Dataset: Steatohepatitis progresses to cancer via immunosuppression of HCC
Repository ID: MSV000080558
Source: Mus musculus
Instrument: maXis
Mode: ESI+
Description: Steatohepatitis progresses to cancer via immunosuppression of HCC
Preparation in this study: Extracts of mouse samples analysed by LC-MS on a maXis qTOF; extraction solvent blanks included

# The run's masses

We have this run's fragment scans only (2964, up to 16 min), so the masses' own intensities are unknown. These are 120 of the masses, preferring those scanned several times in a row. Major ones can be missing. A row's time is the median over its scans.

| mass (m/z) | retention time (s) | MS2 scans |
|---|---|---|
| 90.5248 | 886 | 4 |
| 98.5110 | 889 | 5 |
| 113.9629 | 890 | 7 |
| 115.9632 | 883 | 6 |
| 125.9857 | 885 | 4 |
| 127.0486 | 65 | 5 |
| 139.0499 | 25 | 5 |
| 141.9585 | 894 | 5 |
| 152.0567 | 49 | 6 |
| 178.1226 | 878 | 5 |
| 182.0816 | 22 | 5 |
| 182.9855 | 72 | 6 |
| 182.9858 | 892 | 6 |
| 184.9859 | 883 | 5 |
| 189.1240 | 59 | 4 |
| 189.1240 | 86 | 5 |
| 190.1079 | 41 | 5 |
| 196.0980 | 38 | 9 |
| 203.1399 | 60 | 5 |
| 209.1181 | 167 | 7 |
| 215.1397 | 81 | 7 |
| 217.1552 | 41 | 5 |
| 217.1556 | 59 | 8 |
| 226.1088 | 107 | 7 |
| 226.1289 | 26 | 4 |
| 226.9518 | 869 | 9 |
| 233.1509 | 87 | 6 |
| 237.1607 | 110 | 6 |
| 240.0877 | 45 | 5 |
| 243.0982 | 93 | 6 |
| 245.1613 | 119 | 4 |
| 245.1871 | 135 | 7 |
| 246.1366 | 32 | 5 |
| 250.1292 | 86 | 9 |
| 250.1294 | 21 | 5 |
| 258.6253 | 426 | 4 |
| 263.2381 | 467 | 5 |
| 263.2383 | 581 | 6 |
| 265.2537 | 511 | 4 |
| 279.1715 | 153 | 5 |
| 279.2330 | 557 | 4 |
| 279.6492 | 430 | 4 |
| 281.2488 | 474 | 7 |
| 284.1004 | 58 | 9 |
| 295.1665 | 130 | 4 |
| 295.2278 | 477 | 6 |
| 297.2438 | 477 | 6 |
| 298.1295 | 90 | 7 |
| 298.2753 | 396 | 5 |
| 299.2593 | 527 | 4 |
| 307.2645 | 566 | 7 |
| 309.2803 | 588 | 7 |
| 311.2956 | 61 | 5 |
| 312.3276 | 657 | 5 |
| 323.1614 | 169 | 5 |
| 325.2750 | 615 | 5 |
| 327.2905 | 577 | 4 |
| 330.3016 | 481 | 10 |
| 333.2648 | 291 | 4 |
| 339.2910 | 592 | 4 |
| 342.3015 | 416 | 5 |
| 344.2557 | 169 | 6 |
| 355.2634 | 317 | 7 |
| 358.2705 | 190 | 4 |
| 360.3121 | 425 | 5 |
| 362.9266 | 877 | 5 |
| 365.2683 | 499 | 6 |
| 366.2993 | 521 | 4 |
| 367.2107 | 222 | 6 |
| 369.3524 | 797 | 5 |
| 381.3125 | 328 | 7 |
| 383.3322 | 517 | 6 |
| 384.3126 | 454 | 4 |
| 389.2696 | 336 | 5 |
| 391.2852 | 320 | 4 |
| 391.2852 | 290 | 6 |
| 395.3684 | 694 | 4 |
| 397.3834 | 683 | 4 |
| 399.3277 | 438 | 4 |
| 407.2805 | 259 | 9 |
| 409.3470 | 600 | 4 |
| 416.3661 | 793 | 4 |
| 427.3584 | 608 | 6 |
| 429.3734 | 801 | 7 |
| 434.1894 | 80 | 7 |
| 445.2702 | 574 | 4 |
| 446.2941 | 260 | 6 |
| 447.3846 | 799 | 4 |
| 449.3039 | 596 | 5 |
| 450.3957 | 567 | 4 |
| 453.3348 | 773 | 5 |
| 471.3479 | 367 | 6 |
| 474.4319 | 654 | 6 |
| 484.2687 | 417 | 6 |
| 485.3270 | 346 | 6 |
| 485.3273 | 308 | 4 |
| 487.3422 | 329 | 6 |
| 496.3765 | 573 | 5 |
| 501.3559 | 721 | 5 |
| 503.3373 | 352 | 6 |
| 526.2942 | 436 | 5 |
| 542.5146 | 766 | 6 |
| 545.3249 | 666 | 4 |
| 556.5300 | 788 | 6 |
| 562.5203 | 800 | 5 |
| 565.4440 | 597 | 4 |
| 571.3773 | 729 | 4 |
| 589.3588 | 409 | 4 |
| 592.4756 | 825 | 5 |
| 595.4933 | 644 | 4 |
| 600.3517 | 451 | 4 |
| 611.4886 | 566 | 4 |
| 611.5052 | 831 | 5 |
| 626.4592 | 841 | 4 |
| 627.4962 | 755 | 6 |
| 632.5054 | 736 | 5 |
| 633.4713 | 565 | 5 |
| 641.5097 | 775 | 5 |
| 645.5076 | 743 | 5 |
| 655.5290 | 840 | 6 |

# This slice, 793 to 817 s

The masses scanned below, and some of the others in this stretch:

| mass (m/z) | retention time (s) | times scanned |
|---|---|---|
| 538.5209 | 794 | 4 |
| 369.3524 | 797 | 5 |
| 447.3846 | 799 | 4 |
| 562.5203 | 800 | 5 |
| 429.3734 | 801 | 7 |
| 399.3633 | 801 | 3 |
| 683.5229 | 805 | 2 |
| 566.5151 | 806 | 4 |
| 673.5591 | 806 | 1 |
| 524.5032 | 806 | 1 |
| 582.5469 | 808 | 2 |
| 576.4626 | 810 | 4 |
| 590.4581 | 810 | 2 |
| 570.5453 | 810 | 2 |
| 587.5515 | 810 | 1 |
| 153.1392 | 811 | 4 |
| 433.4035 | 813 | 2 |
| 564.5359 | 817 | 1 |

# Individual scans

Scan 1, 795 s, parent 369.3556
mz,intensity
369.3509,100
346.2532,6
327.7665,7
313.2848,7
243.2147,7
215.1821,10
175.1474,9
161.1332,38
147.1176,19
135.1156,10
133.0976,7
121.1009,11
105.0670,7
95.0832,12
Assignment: Fragments with one fitting formula: 161.1332 C12H17+, 147.1176 C11H15+, 121.1009 C9H13+.

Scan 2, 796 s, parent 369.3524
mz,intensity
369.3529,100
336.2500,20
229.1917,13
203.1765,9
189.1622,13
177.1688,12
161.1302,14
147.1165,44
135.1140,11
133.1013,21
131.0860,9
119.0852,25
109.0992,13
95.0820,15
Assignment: Composition C27H45+; not identified further.

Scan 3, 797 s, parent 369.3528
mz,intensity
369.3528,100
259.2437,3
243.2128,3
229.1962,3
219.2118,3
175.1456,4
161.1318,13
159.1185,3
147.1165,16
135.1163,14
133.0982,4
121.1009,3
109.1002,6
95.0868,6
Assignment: Composition C27H45+; not identified further.

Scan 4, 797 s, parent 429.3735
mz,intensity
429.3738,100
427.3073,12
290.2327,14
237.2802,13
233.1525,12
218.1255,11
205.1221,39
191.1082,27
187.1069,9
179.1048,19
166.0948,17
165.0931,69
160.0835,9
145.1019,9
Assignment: Best ion formula, uncertain: C29H49O2+.

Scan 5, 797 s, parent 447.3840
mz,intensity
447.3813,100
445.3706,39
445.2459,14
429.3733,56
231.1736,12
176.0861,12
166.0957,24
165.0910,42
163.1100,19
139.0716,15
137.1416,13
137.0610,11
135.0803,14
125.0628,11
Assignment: Ion C29H51O3+, likely [M+H]+ of C29H50O3; structure open.

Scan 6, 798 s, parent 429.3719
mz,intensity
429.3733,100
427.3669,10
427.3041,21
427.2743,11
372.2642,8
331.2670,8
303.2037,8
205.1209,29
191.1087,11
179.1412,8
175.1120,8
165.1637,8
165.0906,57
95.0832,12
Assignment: Composition C29H49O2+; not identified further. This scan alone may not settle the call.

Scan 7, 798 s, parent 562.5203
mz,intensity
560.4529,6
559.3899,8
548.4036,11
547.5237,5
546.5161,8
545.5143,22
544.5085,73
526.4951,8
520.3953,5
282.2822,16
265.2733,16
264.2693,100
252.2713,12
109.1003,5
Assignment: Tentatively the lipid Cer 36:3;O2 (C36H67NO3, [M+H]+). This scan alone may not settle the call. Estimated probability 0.69.
Peaks:
- 544.5085: C36H66NO2+
- 264.2693: C18H34N+
- 109.1003: C8H13+

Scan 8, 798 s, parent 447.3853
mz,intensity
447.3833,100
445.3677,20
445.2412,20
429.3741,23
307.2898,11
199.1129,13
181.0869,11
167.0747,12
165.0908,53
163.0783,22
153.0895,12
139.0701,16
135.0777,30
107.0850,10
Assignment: Ion C29H51O3+, likely [M+H]+ of C29H50O3; structure open.

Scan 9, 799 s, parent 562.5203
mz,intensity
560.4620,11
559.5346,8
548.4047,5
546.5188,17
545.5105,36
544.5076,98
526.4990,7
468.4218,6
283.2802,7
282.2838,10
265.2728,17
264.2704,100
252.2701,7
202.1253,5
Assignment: Composition C36H68NO3+; not identified further. This scan alone may not settle the call.

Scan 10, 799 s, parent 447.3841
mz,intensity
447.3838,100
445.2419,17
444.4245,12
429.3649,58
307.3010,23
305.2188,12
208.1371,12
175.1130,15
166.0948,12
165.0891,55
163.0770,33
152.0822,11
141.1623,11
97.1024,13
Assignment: Best ion formula, uncertain: C29H51O3+. Some main peaks are unassigned, so the spectrum may be mixed.

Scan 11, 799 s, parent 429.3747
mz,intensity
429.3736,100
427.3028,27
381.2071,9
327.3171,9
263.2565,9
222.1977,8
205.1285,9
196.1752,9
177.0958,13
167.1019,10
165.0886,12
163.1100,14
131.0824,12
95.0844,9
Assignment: Composition C29H49O2+; not identified further. This scan alone may not settle the call.

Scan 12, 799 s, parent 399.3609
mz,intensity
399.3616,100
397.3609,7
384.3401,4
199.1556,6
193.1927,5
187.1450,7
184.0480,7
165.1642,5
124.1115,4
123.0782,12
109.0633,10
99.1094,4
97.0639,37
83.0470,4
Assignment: Composition C28H47O+; not identified further. This scan alone may not settle the call.

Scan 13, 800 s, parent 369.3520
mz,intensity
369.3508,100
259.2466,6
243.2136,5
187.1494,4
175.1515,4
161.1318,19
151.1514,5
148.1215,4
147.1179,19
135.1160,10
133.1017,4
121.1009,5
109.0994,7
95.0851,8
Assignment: Composition C27H45+; not identified further.

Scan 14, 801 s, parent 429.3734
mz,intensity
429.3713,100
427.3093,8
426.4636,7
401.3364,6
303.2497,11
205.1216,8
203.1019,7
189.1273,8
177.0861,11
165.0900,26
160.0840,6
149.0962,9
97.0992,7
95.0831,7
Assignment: Best ion formula, uncertain: C29H49O2+.

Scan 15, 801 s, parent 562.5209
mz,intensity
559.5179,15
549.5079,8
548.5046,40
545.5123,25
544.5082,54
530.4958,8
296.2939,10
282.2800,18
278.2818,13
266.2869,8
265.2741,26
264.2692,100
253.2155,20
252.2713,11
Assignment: Cer 18:1;O2/18:2, C36H67NO3, [M+H]+; ceramide by its class-specific fragments. Double-bond positions are not determined.
Peaks:
- 548.5046: C35H66NO3+
- 544.5082: C36H66NO2+
- 296.2939: C19H38NO+
- 282.2800: C18H36NO+
- 264.2692: C18H34N+
- 253.2155: C16H29O2+

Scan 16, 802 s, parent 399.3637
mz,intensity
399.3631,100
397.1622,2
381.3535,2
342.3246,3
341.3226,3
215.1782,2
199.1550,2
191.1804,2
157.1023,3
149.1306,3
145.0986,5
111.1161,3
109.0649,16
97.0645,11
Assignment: Ion C28H47O+, likely [M+H]+ of C28H46O; structure open.

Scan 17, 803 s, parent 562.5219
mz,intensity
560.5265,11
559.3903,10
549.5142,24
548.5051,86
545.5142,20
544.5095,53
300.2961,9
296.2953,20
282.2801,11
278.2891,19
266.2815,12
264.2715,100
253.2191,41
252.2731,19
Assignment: Composition C36H68NO3+; not identified further. Estimated probability 0.97. Likely class: Sphingolipids.
Peaks:
- 548.5051: C35H66NO3+
- 544.5095: C36H66NO2+
- 296.2953: C19H38NO+
- 282.2801: C18H36NO+

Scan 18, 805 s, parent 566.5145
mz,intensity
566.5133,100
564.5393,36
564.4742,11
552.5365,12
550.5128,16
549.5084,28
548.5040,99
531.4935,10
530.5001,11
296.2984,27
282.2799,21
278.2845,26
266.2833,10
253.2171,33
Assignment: Best ion formula, uncertain: C35H68NO4+. This scan alone may not settle the call. Estimated probability 0.78.
Peaks:
- 566.5133: C35H68NO4+ (precursor)
- 548.5040: C35H66NO3+
- 282.2799: C18H36NO+
- 278.2845: C19H36N+
- 266.2833: C18H36N+
- 253.2171: C16H29O2+

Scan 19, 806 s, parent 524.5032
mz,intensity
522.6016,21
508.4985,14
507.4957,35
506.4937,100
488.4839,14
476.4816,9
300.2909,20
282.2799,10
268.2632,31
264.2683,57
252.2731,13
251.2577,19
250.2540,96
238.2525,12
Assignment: Level 3: Cer 33:1;O2 | C33H65NO3 | [M+H]+. Sum composition; the individual chains are not resolved.
Peaks:
- 506.4937: C33H64NO2+
- 488.4839: C33H62NO+
- 476.4816: C32H62NO+
- 300.2909: C18H38NO2+
- 282.2799: C18H36NO+
- 268.2632: C17H34NO+
- 264.2683: C18H34N+
- 250.2540: C17H32N+
- 238.2525: C16H32N+

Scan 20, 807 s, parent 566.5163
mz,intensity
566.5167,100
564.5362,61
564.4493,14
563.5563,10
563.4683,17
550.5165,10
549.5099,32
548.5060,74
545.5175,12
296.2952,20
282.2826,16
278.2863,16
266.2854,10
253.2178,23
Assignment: Ion C35H68NO4+, likely [M+H]+ of C35H67NO4; structure open.

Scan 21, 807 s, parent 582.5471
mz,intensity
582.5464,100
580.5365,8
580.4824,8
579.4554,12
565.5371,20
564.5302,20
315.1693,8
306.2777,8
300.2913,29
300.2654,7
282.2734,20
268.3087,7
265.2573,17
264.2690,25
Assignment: Composition C36H72NO4+; not identified further.

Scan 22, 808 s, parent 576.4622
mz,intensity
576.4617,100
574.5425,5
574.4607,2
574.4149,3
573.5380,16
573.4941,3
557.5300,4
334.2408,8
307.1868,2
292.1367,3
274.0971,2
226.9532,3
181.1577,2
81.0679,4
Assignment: Best ion formula, uncertain: C33H63NNaO5+. Another ion of the same compound would help confirm this.

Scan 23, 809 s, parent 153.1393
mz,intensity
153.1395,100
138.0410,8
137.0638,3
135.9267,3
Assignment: Best ion formula, uncertain: C9H17N2+.

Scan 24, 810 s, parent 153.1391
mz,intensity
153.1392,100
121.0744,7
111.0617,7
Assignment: Best ion formula, uncertain: C9H17N2+. This scan alone may not settle the call.

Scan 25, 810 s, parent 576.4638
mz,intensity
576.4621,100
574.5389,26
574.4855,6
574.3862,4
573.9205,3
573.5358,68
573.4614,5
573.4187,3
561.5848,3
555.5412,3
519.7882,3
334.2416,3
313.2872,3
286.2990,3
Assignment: Best ion formula, uncertain: C33H63NNaO5+. Another ion of the same compound would help confirm this.

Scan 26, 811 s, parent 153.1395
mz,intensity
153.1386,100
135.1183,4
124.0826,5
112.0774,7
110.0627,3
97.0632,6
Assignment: Best ion formula, uncertain: C9H17N2+. This scan alone may not settle the call.

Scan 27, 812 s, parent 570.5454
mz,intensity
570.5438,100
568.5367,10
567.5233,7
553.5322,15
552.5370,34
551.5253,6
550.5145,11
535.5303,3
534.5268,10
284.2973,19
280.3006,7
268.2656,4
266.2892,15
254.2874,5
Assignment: Best ion formula, uncertain: C35H72NO4+. This scan alone may not settle the call.

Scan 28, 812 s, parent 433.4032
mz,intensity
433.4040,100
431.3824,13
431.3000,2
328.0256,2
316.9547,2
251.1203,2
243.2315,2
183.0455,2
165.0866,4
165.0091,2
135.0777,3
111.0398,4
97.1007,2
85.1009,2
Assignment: Composition C29H53O2+; not identified further. This scan alone may not settle the call.

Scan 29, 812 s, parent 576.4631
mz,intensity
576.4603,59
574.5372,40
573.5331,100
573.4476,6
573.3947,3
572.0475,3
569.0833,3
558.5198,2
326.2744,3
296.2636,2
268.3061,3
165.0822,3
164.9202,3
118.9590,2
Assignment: Best ion formula, uncertain: C33H63NNaO5+. Some main peaks are unassigned, so the spectrum may be mixed.

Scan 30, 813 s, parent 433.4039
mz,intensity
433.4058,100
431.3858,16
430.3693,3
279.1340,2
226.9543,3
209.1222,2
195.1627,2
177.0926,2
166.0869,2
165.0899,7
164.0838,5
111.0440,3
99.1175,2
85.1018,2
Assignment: Composition C29H53O2+; not identified further. This scan alone may not settle the call.

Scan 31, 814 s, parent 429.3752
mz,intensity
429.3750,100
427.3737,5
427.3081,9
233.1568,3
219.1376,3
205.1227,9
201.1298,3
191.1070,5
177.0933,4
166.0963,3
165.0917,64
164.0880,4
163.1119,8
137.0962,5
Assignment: Ion C29H49O2+, likely [M+H]+ of C29H48O2; structure open. Estimated probability 0.87.
Chance of each structure for C29H48O2 [M+H]+:
- 0.25 Cc1c(C)c2c(c(C)c1O)CCC(C)(C=CCC(C)CCCC(C)CCCC(C)C)O2
- 0.04 Cc1c(C)c2c(c(C)c1O)CCC(C)(CCCC(C)CCCC(C)CCC1CC1C)O2
- 0.03 C=C(C)C(CCC(C)CCCC(C)C)CCC1(C)CCc2c(C)c(O)c(C)c(C)c2O1
- 0.68 none of these
Peaks:
- 429.3750: C29H49O2+ (precursor)
- 219.1376: C14H19O2+
- 205.1227: C13H17O2+
- 191.1070: C12H15O2+
- 165.0917: C10H13O2+
- 163.1119: C11H15O+
- 137.0962: C9H13O+

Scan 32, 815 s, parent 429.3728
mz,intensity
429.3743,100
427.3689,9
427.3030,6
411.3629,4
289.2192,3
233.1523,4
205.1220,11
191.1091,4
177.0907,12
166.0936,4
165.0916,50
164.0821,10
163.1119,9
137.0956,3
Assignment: Composition C29H49O2+; not identified further. This scan alone may not settle the call. Estimated probability 0.95.
Peaks:
- 429.3743: C29H49O2+ (precursor)
- 411.3629: C29H47O+
- 233.1523: C15H21O2+
- 205.1220: C13H17O2+
- 177.0907: C11H13O2+
- 165.0916: C10H13O2+
- 163.1119: C11H15O+
- 137.0956: C9H13O+

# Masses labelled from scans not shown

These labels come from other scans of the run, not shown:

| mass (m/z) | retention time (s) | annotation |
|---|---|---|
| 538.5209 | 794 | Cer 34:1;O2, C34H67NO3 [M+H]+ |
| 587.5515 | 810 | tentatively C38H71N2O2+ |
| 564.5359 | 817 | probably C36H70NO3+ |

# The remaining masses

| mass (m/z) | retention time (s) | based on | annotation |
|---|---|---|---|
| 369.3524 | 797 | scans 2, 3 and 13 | probably C27H45+ |
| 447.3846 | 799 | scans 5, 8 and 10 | probably C29H50O3 [M+H]+ |
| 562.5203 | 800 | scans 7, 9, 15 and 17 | Cer 18:1;O2/18:2, C36H67NO3 [M+H]+ |
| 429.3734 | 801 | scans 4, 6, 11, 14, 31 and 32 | probably C29H48O2 [M+H]+ |
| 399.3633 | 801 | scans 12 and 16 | probably C28H46O [M+H]+ |
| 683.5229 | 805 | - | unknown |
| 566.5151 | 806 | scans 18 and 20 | probably C35H67NO4 [M+H]+ |
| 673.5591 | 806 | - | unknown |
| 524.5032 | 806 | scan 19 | Cer 33:1;O2, C33H65NO3 [M+H]+ |
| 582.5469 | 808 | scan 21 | probably C36H72NO4+ |
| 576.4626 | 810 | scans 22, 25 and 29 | tentatively C33H63NNaO5+ |
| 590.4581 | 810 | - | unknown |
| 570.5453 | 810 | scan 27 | tentatively C35H72NO4+ |
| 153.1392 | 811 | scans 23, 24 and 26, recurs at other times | tentatively C9H17N2+ (perhaps background, or a peak's tail) |
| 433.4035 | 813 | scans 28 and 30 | probably C29H53O2+ |